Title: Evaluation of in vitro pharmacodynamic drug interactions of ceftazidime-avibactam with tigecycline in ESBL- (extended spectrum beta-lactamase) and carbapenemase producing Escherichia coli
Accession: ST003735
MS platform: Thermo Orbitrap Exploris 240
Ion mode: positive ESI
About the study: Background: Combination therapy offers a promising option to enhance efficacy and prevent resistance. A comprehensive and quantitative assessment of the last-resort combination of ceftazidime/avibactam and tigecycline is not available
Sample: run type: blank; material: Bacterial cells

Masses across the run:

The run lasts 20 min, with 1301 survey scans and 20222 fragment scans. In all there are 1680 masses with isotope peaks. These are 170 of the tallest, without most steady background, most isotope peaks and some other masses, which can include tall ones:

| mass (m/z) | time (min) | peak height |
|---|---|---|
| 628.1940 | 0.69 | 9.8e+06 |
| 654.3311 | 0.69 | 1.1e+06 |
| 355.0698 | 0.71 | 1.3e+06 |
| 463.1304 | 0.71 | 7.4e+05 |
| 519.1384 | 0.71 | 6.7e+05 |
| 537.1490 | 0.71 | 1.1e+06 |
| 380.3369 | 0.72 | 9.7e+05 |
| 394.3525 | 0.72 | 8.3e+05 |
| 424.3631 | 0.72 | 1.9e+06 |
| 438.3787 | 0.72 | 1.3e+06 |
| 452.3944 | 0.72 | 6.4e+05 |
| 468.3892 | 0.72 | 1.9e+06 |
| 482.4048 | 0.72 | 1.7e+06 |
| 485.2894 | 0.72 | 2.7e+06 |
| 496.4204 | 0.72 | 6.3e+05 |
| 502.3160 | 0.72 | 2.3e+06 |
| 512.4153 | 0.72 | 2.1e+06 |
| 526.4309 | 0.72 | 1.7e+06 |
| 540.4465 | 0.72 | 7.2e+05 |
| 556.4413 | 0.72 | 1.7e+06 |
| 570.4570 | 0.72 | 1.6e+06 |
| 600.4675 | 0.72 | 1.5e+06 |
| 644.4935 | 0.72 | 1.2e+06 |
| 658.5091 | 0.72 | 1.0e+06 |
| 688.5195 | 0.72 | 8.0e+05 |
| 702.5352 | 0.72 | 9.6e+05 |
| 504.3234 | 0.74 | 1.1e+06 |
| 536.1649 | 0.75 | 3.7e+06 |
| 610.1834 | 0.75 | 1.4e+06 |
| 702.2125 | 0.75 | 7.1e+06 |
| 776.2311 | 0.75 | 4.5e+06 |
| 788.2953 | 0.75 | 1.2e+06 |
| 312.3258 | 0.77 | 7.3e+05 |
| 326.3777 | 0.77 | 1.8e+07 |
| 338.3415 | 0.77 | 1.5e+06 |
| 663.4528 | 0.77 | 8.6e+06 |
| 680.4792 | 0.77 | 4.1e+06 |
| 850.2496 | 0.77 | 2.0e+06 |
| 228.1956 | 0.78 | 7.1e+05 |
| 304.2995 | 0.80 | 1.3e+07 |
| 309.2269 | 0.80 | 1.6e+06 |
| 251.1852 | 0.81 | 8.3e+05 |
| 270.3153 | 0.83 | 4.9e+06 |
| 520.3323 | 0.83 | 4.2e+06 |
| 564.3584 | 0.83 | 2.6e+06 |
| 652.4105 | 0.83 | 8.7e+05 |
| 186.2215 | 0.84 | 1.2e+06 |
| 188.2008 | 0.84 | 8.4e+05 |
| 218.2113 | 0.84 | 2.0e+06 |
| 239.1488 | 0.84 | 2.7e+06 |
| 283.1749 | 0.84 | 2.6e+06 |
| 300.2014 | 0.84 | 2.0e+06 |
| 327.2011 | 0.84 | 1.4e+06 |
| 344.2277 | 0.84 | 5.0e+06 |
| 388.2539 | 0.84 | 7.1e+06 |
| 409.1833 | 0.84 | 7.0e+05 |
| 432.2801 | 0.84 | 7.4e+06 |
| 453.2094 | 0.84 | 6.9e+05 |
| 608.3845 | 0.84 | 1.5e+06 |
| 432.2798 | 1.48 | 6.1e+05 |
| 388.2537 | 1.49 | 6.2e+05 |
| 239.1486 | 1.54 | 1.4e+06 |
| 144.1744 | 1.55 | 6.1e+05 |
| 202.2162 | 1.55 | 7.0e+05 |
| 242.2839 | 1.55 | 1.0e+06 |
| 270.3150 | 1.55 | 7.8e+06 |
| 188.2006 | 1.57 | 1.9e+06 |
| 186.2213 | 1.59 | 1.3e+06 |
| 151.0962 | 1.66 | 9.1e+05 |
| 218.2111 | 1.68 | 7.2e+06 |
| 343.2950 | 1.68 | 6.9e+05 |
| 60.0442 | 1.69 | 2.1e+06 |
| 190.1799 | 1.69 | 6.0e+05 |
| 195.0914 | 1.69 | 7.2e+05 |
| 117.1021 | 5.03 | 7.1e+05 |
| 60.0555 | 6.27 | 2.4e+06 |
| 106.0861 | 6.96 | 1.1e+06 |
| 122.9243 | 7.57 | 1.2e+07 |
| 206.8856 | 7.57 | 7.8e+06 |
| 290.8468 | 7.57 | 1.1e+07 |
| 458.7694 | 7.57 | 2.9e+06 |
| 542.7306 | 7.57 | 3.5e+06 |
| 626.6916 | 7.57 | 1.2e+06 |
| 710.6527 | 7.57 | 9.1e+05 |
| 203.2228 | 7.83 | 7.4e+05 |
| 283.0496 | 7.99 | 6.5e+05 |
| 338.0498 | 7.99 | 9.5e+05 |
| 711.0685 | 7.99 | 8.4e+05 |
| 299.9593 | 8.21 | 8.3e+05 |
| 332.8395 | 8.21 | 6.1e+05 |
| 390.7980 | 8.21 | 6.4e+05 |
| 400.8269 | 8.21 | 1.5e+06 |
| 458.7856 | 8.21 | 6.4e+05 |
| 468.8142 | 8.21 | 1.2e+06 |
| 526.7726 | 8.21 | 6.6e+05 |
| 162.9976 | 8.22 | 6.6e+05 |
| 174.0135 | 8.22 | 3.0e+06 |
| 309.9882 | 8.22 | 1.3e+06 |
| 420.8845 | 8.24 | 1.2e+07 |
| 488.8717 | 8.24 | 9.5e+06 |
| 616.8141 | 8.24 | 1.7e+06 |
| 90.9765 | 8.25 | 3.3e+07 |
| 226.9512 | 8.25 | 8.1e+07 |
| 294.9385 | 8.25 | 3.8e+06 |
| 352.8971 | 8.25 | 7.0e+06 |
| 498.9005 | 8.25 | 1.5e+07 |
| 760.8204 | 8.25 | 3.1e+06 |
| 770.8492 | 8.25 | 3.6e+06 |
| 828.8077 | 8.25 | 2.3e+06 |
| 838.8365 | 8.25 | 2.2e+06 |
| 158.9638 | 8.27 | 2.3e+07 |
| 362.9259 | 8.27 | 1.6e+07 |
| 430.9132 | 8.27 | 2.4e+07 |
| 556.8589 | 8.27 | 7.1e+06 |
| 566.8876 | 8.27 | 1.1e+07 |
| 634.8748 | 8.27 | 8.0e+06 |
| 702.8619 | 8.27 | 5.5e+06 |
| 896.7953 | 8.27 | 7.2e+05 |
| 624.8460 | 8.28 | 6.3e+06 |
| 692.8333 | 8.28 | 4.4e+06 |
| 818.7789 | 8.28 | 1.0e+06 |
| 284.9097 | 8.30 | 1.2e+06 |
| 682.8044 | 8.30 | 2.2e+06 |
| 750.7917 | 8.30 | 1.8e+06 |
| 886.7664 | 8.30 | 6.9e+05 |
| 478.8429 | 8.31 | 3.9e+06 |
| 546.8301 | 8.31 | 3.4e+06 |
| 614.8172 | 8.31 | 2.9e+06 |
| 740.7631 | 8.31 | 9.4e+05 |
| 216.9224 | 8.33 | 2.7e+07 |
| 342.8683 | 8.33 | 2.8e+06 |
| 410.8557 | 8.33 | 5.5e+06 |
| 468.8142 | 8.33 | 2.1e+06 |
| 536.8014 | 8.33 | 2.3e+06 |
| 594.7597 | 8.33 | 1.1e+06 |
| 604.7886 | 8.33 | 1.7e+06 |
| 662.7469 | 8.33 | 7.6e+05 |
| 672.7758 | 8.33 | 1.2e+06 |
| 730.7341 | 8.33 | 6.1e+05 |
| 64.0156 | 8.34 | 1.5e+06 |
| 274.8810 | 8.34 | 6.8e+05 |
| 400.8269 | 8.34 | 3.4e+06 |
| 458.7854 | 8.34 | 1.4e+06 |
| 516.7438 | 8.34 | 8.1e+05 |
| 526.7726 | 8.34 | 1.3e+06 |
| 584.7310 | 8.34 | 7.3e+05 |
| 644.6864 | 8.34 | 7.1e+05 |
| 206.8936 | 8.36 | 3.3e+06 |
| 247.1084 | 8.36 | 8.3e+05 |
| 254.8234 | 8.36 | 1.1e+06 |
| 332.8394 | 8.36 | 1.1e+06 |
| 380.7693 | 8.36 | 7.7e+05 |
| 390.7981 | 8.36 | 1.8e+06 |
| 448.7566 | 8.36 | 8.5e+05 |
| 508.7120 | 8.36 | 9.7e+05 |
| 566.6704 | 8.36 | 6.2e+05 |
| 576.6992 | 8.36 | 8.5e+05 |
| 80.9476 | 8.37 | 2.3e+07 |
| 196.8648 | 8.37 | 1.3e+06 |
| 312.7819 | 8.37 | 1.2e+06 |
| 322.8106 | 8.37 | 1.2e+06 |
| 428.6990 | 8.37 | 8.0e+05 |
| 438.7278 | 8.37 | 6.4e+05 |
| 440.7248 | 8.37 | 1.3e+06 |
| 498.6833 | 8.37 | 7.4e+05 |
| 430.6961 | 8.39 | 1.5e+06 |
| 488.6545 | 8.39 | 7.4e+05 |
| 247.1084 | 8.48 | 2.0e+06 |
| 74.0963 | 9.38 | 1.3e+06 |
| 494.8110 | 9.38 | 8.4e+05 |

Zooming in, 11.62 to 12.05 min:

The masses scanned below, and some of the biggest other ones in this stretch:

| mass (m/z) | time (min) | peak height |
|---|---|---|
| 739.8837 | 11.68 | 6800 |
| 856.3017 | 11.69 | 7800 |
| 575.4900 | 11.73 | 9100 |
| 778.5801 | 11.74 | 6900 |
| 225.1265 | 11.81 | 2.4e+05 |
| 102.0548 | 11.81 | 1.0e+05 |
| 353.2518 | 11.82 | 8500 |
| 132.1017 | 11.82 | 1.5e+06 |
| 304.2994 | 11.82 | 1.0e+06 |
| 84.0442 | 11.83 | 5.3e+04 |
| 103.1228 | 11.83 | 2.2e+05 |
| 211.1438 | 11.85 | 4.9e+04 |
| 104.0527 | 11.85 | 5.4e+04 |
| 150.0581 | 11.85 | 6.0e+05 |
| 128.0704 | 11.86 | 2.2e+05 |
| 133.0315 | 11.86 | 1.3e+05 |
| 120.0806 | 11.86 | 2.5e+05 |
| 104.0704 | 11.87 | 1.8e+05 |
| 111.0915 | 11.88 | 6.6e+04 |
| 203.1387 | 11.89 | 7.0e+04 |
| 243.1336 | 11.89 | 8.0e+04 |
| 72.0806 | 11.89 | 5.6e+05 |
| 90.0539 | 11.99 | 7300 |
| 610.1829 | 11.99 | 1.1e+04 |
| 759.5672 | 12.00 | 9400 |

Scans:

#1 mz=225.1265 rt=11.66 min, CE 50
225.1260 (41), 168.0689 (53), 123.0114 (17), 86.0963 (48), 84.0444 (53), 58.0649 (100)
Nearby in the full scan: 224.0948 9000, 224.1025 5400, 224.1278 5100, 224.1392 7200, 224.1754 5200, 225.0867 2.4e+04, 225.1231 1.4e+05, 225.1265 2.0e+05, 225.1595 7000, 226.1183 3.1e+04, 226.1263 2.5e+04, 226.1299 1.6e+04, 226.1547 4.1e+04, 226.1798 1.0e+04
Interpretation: The ion is C8H21N2O3S+. Likely class: Organic sulfonic acids and derivatives.
Annotated peaks:
58.0649 C3H8N+
84.0444 C4H6NO+
86.0963 C5H12N+
123.0114 C3H7O3S+
168.0689 C5H14NO3S+
225.1260 C8H21N2O3S+ precursor

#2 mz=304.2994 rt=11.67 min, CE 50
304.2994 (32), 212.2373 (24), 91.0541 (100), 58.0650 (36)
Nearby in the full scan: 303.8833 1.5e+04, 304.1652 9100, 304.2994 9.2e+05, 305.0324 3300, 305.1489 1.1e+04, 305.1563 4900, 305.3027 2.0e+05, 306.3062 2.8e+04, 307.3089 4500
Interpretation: [M]+ of C21H38N: Benzododecinium, CCCCCCCCCCCC[N+](C)(C)Cc1ccccc1, or an isomer much like it. Likely class: Benzene and substituted derivatives.
Annotated peaks:
58.0650 C3H8N+
91.0541 C7H7+
212.2373 C14H30N+
304.2994 C21H38N+ precursor

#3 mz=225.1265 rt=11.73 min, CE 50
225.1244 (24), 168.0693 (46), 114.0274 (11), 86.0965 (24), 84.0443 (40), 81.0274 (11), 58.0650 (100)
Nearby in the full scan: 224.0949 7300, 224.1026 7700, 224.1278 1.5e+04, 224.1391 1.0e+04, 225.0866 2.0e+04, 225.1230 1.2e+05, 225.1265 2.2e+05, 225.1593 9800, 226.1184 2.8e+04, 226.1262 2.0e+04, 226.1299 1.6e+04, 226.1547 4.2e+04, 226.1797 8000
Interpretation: The ion is C8H21N2O3S+. Likely class: Organic sulfonic acids and derivatives.
Annotated peaks:
58.0650 C3H8N+
84.0443 C4H6NO+
86.0965 C5H12N+
168.0693 C5H14NO3S+
225.1244 C8H21N2O3S+ precursor

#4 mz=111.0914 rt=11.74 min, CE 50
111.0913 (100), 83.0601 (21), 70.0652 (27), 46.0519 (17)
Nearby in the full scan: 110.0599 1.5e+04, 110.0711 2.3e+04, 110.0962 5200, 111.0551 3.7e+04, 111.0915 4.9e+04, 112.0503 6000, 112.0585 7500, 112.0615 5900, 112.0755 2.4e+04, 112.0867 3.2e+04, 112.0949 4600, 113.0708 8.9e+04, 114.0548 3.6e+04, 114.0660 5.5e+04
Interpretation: The ion is C6H11N2+.
Annotated peaks:
70.0652 C4H8N+
83.0601 C4H7N2+
111.0913 C6H11N2+ precursor

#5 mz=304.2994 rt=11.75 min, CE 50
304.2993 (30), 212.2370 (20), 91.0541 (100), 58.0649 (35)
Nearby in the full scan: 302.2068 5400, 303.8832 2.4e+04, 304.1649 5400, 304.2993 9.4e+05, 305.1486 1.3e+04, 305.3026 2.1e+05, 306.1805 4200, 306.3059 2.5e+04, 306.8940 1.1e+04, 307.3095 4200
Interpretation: [M]+ of C21H38N: Benzododecinium, CCCCCCCCCCCC[N+](C)(C)Cc1ccccc1, or an isomer much like it. Likely class: Benzene and substituted derivatives.
Annotated peaks:
58.0649 C3H8N+
91.0541 C7H7+
212.2370 C14H30N+
304.2993 C21H38N+ precursor

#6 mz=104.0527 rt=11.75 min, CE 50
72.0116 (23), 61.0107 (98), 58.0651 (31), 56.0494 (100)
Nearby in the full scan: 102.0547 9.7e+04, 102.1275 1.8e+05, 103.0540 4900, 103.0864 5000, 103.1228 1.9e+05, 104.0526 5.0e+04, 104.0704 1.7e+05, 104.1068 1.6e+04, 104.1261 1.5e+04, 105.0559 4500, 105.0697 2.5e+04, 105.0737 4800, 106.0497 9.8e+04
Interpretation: The ion is C4H10NS+. May be an in-source fragment.
Annotated peaks:
56.0494 C3H6N+
58.0651 C3H8N+
61.0107 C2H5S+

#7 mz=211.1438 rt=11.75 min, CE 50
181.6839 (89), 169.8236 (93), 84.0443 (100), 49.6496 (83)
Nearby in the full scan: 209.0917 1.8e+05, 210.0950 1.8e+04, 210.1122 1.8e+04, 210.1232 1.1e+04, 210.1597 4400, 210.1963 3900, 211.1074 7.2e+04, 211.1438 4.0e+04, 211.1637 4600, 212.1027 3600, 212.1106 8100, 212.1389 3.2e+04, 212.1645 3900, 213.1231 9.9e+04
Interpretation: The ion is C11H19N2O2+. A better scan would help confirm this. Much of the strong signal is not assigned to this ion. The spectrum may be mixed.

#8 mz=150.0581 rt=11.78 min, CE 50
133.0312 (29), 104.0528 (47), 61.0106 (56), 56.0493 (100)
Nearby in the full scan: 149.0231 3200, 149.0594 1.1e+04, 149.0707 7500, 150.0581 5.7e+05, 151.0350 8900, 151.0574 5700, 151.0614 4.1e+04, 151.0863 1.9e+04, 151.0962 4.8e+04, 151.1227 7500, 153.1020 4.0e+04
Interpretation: Methionine, CSCCC(N)C(=O)O; C5H11NO2S, [M+H]+. No standard was run. Likely class: Carboxylic acids and derivatives.
Annotated peaks:
56.0493 C3H6N+
61.0106 C2H5S+
104.0528 C4H10NS+
133.0312 C5H9O2S+
Candidates for C5H11NO2S [M+H]+, with the chance of each:
Methionine, CSCCC(N)C(=O)O (91%)
other (9%)

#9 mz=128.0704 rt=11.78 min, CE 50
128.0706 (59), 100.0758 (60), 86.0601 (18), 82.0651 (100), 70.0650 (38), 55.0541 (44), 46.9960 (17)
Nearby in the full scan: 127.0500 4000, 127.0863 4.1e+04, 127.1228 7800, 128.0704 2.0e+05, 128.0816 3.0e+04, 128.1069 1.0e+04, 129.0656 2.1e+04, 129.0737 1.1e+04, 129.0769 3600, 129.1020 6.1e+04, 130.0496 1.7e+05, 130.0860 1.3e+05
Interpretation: The ion is C6H10NO2+.
Annotated peaks:
55.0541 C4H7+
70.0650 C4H8N+
82.0651 C5H8N+
86.0601 C4H8NO+
100.0758 C5H10NO+
128.0706 C6H10NO2+ precursor

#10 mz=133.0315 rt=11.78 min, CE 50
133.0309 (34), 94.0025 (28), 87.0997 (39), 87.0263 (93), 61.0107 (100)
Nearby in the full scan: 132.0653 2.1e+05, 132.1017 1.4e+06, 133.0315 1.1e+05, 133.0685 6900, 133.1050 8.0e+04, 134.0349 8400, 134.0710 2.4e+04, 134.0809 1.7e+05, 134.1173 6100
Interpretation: The ion is C5H9O2S+.
Annotated peaks:
61.0107 C2H5S+
87.0263 C4H7S+
133.0309 C5H9O2S+ precursor

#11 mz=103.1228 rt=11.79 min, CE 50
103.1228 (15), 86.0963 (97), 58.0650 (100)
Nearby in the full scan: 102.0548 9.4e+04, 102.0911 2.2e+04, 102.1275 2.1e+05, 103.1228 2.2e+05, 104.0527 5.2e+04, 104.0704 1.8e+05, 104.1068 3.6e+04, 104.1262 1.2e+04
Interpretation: Ion C5H15N2+, likely [M+H]+ of C5H14N2; structure open. Likely class: Organonitrogen compounds.
Annotated peaks:
58.0650 C3H8N+
86.0963 C5H12N+
103.1228 C5H15N2+ precursor
Candidates for C5H14N2 [M+H]+, with the chance of each:
Dimethylaminopropylamine, CN(C)CCCN (26%)
N'-ethylpropane-1,3-diamine, CCNCCCN (5%)
other (69%)

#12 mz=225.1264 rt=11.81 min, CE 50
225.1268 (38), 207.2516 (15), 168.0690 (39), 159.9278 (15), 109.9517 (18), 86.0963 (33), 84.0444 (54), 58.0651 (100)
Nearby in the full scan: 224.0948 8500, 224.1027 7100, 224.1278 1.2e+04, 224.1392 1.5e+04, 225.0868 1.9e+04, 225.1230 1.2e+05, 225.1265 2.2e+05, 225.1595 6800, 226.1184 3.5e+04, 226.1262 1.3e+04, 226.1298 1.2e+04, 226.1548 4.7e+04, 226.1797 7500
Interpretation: The ion is C8H21N2O3S+. Likely class: Organic sulfonic acids and derivatives.
Annotated peaks:
58.0651 C3H8N+
84.0444 C4H6NO+
86.0963 C5H12N+
168.0690 C5H14NO3S+
225.1268 C8H21N2O3S+ precursor

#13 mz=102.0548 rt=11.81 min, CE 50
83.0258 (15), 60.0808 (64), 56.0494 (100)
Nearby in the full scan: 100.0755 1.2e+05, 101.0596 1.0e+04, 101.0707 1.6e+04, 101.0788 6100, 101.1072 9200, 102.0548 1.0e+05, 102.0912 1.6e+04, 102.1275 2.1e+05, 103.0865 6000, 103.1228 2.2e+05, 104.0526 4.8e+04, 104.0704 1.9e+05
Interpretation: The ion is C4H8NO2+. May be an in-source fragment.
Annotated peaks:
56.0494 C3H6N+

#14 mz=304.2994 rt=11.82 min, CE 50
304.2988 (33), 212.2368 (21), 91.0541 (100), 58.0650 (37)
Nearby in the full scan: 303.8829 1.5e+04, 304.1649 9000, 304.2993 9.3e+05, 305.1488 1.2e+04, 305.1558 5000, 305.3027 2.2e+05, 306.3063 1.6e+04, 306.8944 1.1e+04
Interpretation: [M]+ of C21H38N: Benzododecinium, CCCCCCCCCCCC[N+](C)(C)Cc1ccccc1, or an isomer much like it. Likely class: Benzene and substituted derivatives.
Annotated peaks:
58.0650 C3H8N+
91.0541 C7H7+
212.2368 C14H30N+
304.2988 C21H38N+ precursor

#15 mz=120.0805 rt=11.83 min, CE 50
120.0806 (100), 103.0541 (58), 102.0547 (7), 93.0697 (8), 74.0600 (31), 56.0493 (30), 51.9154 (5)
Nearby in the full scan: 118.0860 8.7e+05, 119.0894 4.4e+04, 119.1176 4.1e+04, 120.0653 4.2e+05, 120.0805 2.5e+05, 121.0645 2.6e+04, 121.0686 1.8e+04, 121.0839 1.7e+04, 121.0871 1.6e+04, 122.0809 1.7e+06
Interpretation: The ion is C8H10N+. May be an in-source fragment.
Annotated peaks:
56.0493 C3H6N+
93.0697 C7H9+
103.0541 C8H7+
120.0806 C8H10N+ precursor

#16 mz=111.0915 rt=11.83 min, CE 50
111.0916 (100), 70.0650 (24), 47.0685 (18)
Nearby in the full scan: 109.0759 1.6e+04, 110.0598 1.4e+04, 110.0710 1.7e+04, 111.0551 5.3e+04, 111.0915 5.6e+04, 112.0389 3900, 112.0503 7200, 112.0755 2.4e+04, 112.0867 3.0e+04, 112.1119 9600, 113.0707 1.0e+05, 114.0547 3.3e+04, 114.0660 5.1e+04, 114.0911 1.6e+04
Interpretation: The ion is C6H11N2+. A better scan would help confirm this.
Annotated peaks:
70.0650 C4H8N+
111.0916 C6H11N2+ precursor

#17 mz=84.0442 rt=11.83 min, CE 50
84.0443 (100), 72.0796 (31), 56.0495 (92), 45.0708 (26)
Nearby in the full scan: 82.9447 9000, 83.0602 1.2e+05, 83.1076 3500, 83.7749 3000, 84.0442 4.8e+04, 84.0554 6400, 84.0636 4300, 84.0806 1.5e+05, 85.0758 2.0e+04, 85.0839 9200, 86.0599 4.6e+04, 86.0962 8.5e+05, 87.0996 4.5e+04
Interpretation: Ion C4H6NO+, likely [M+H]+ of C4H5NO; structure open. The spectrum may be mixed.
Annotated peaks:
56.0495 C3H6N+
84.0443 C4H6NO+ precursor

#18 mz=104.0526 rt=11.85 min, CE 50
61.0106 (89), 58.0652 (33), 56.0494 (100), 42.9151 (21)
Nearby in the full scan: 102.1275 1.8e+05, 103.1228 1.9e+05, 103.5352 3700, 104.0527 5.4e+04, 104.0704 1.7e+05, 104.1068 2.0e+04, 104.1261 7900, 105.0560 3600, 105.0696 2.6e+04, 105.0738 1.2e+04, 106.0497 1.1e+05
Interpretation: Ion C4H10NS+, likely [M+H]+ of C4H9NS; structure open.
Annotated peaks:
56.0494 C3H6N+
58.0652 C3H8N+
61.0106 C2H5S+
Candidates for C4H9NS [M+H]+, with the chance of each:
CSCCC=N (in silico) (17%)
1-(methylsulfanylmethyl)aziridine, CSCN1CC1 (10%)
N-(methylsulfanylmethyl)ethenamine, C=CNCSC (5%)
other (68%)

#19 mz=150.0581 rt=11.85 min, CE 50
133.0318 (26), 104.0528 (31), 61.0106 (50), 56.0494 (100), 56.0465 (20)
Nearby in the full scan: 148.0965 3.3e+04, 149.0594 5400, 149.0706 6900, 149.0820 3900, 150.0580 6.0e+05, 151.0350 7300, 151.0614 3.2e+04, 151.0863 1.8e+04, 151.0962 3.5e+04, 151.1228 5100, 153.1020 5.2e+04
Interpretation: Ion C5H12NO2S+, likely [M+H]+ of C5H11NO2S; structure open.
Annotated peaks:
56.0494 C3H6N+
61.0106 C2H5S+
104.0528 C4H10NS+
133.0318 C5H9O2S+
Candidates for C5H11NO2S [M+H]+, with the chance of each:
Methionine, CSCCC(N)C(=O)O (32%)
S-Ethyl-cysteine, CCSCC(N)C(=O)O (3%)
other (65%)

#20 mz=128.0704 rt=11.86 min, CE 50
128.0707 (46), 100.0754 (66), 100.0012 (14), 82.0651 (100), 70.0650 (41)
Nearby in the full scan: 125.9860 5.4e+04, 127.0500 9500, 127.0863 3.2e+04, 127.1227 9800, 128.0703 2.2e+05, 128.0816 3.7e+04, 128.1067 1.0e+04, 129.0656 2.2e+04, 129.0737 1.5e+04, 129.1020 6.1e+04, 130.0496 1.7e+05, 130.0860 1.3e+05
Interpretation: Ion C6H10NO2+, likely [M+H]+ of C6H9NO2; structure open.
Annotated peaks:
70.0650 C4H8N+
82.0651 C5H8N+
100.0754 C5H10NO+
128.0707 C6H10NO2+ precursor

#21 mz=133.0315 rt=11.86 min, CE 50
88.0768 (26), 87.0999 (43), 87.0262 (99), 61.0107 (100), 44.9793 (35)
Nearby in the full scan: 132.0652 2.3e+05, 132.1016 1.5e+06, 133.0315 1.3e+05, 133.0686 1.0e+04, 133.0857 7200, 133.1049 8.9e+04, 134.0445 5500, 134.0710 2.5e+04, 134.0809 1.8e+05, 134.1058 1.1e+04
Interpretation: Tentative composition C5H9O2S+.
Annotated peaks:
44.9793 CHS+
61.0107 C2H5S+
87.0262 C4H7S+

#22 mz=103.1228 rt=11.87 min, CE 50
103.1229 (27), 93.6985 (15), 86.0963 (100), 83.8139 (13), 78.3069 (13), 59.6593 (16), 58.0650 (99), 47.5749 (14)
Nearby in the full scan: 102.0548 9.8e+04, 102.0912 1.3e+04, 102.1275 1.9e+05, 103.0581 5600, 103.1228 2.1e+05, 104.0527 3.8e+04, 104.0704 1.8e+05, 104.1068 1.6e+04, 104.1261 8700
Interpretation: Ion C5H15N2+, likely [M+H]+ of C5H14N2; structure open. Likely class: Organonitrogen compounds.
Annotated peaks:
58.0650 C3H8N+
86.0963 C5H12N+
103.1229 C5H15N2+ precursor
Candidates for C5H14N2 [M+H]+, with the chance of each:
Dimethylaminopropylamine, CN(C)CCCN (26%)
N'-ethylpropane-1,3-diamine, CCNCCCN (5%)
other (69%)

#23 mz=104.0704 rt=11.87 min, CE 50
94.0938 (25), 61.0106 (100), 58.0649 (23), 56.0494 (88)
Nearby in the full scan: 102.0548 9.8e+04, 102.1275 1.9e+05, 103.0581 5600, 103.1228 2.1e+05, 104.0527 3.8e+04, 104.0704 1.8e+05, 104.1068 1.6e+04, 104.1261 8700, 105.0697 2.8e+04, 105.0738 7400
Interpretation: The ion is C4H10NO2+. A better scan would help confirm this.

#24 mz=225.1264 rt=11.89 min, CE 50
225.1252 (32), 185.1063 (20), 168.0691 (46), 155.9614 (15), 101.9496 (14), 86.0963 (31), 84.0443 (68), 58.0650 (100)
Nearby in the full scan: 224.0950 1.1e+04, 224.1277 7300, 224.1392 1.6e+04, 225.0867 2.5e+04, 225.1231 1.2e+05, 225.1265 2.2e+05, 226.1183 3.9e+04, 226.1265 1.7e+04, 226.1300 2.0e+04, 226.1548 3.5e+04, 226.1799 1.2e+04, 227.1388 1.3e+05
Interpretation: The ion is C8H21N2O3S+. Likely class: Organic sulfonic acids and derivatives.
Annotated peaks:
58.0650 C3H8N+
84.0443 C4H6NO+
86.0963 C5H12N+
168.0691 C5H14NO3S+
225.1252 C8H21N2O3S+ precursor

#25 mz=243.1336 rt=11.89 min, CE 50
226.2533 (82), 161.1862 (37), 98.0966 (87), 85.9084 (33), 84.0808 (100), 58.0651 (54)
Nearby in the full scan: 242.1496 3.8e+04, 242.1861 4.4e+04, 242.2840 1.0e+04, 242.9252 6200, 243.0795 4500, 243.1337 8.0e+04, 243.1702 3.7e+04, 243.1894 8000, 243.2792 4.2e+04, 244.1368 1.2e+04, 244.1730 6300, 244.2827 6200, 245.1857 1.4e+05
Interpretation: Tentative composition C11H19N2O4+. The spectrum may be mixed.
Annotated peaks:
58.0651 C3H8N+
84.0808 C5H10N+
98.0966 C6H12N+

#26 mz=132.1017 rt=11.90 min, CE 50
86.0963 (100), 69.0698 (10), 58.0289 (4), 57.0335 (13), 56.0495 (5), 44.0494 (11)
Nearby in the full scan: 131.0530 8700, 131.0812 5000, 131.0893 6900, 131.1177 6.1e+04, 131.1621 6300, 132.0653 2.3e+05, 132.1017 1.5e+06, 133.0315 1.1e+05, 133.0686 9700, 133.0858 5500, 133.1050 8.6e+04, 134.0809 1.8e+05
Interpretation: [M+H]+ of C6H13NO2; probably Leucine, CC(C)CC(N)C(=O)O or a near isomer. Likely class: Carboxylic acids and derivatives.
Annotated peaks:
44.0494 C2H6N+
56.0495 C3H6N+
57.0335 C3H5O+
58.0289 C2H4NO+
69.0698 C5H9+
86.0963 C5H12N+

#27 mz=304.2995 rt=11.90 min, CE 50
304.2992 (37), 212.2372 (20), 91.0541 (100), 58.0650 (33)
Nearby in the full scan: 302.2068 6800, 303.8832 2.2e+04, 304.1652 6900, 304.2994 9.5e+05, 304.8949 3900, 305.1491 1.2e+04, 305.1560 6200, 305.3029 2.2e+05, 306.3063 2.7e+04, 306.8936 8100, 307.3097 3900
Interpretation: The ion is C21H38N+. Likely class: Benzene and substituted derivatives.
Annotated peaks:
58.0650 C3H8N+
91.0541 C7H7+
212.2372 C14H30N+
304.2992 C21H38N+ precursor

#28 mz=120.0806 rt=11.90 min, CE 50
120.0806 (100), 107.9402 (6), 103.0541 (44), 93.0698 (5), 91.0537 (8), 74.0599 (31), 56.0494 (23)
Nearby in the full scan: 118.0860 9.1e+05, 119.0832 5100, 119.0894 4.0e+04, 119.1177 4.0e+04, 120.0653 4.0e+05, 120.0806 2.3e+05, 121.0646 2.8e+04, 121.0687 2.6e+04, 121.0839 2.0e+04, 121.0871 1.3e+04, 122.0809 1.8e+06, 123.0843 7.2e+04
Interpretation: The ion is C8H10N+. May be an in-source fragment.
Annotated peaks:
56.0494 C3H6N+
91.0537 C7H7+
93.0698 C7H9+
103.0541 C8H7+
120.0806 C8H10N+ precursor

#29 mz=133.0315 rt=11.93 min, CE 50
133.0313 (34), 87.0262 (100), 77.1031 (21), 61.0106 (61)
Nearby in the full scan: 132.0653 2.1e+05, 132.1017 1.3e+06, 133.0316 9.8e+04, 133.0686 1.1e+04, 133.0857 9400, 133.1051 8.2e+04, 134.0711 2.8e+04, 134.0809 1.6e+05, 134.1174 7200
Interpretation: Ion C5H9O2S+, likely [M+H]+ of C5H8O2S; structure open. The spectrum may be mixed.
Annotated peaks:
61.0106 C2H5S+
87.0262 C4H7S+
133.0313 C5H9O2S+ precursor
Candidates for C5H8O2S [M+H]+, with the chance of each:
THTC, O=C(O)C1CCCS1 (18%)
other (82%)

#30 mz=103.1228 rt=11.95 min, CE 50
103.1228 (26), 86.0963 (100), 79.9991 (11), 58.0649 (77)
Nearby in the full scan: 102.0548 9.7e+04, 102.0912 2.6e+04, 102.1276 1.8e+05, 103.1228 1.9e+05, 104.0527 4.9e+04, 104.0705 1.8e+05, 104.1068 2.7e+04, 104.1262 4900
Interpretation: Ion C5H15N2+, likely [M+H]+ of C5H14N2; structure open. Likely class: Organonitrogen compounds.
Annotated peaks:
58.0649 C3H8N+
86.0963 C5H12N+
103.1228 C5H15N2+ precursor
Candidates for C5H14N2 [M+H]+, with the chance of each:
Dimethylaminopropylamine, CN(C)CCCN (25%)
N-Isopropylethylenediamine, CC(C)NCCN (10%)
2-methylbutane-1,1-diamine, CCC(C)C(N)N (10%)
other (55%)

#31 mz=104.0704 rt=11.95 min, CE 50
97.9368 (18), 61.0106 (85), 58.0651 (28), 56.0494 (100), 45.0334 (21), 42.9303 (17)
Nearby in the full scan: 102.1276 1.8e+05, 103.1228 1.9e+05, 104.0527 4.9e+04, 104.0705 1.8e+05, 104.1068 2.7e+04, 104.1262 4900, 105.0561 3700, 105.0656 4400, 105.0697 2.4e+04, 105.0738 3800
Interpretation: Ion C4H10NO2+, likely [M+H]+ of C4H9NO2; structure open.
Annotated peaks:
45.0334 C2H5O+
56.0494 C3H6N+
58.0651 C3H8N+
Candidates for C4H9NO2 [M+H]+, with the chance of each:
2-aminobutyric acid, CCC(N)C(=O)O (10%)
Dimethylglycine, CN(C)CC(=O)O (5%)
N-Methyl-alanine, CNC(C)C(=O)O (5%)
4-hydroxymorpholine, ON1CCOCC1 (3%)
other (77%)

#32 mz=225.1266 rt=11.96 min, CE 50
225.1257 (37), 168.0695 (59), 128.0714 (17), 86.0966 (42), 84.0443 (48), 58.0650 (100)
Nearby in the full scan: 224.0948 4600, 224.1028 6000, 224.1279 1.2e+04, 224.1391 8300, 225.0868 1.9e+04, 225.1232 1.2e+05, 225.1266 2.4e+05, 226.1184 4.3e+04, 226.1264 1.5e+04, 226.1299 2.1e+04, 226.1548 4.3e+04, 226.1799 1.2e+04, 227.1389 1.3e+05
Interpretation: Tentative composition C8H21N2O3S+.
Annotated peaks:
58.0650 C3H8N+
84.0443 C4H6NO+
86.0966 C5H12N+
128.0714 C6H10NO2+
168.0695 C5H14NO3S+
225.1257 C8H21N2O3S+ precursor
Candidates for C8H21N2O3S [M]+, with the chance of each:
3-aminopropyl-dimethyl-(3-sulfopropyl)azanium, C[N+](C)(CCCN)CCCS(=O)(=O)O (24%)
other (76%)

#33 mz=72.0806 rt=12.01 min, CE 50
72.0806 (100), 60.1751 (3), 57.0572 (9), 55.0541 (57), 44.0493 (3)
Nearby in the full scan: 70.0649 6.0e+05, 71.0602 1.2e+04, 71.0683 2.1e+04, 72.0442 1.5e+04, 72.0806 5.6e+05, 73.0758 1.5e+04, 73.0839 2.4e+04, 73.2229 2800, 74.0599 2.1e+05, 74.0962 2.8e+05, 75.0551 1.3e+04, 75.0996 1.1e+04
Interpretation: The ion is C4H10N+. May be an in-source fragment.
Annotated peaks:
44.0493 C2H6N+
55.0541 C4H7+
72.0806 C4H10N+ precursor

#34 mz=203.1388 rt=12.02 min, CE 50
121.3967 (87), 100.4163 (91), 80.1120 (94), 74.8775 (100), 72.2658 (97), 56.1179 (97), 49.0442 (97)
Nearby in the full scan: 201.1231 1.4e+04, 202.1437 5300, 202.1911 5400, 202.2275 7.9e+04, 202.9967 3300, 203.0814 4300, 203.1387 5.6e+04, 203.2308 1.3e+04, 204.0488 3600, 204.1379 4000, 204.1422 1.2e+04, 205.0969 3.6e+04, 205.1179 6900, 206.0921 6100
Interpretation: The ion is C9H19N2O3+. A better scan would help confirm this. Much of the strong signal is not assigned to this ion.

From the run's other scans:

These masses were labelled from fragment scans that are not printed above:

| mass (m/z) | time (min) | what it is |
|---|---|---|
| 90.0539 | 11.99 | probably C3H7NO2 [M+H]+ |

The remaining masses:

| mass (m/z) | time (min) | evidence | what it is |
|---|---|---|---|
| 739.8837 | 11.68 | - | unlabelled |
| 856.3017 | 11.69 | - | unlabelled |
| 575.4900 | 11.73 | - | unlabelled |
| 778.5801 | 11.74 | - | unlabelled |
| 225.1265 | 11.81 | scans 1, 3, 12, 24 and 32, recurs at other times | C8H21N2O3S+ (perhaps background, or a peak's tail) |
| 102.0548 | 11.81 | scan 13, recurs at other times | C4H8NO2+ (perhaps background, or a peak's tail) |
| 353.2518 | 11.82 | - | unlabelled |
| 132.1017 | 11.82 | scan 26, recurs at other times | likely Leucine or an isomer, C6H13NO2 [M+H]+ (perhaps background, or a peak's tail) |
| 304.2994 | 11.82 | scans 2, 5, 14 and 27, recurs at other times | Benzododecinium or an isomer, C21H38N [M]+, usually a lab contaminant (perhaps background, or a peak's tail) |
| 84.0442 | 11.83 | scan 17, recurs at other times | probably C4H5NO [M+H]+ (the spectrum may be mixed) (perhaps background, or a peak's tail) |
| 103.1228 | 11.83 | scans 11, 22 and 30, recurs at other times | probably C5H14N2 [M+H]+ (perhaps background, or a peak's tail) |
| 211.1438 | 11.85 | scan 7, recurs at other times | probably C11H19N2O2+ (the spectrum may be mixed) (perhaps background, or a peak's tail) |
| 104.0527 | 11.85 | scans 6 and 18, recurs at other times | probably C4H9NS [M+H]+ (perhaps background, or a peak's tail) |
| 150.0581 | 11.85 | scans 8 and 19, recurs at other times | Methionine, C5H11NO2S [M+H]+ (perhaps background, or a peak's tail) |
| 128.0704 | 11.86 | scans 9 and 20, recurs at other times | probably C6H9NO2 [M+H]+ (perhaps background, or a peak's tail) |
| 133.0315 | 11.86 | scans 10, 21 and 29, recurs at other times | probably C5H8O2S [M+H]+ (the spectrum may be mixed) (perhaps background, or a peak's tail) |
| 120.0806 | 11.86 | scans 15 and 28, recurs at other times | C8H10N+ (perhaps background, or a peak's tail) |
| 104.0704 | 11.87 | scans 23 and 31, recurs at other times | probably C4H9NO2 [M+H]+ (perhaps background, or a peak's tail) |
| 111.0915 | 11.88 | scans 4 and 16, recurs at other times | C6H11N2+ (perhaps background, or a peak's tail) |
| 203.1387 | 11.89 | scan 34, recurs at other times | probably C9H19N2O3+ (the spectrum may be mixed) (perhaps background, or a peak's tail) |
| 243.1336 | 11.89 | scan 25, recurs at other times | tentatively C11H19N2O4+ (the spectrum may be mixed) (perhaps background, or a peak's tail) |
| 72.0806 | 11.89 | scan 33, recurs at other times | C4H10N+ (perhaps background, or a peak's tail) |
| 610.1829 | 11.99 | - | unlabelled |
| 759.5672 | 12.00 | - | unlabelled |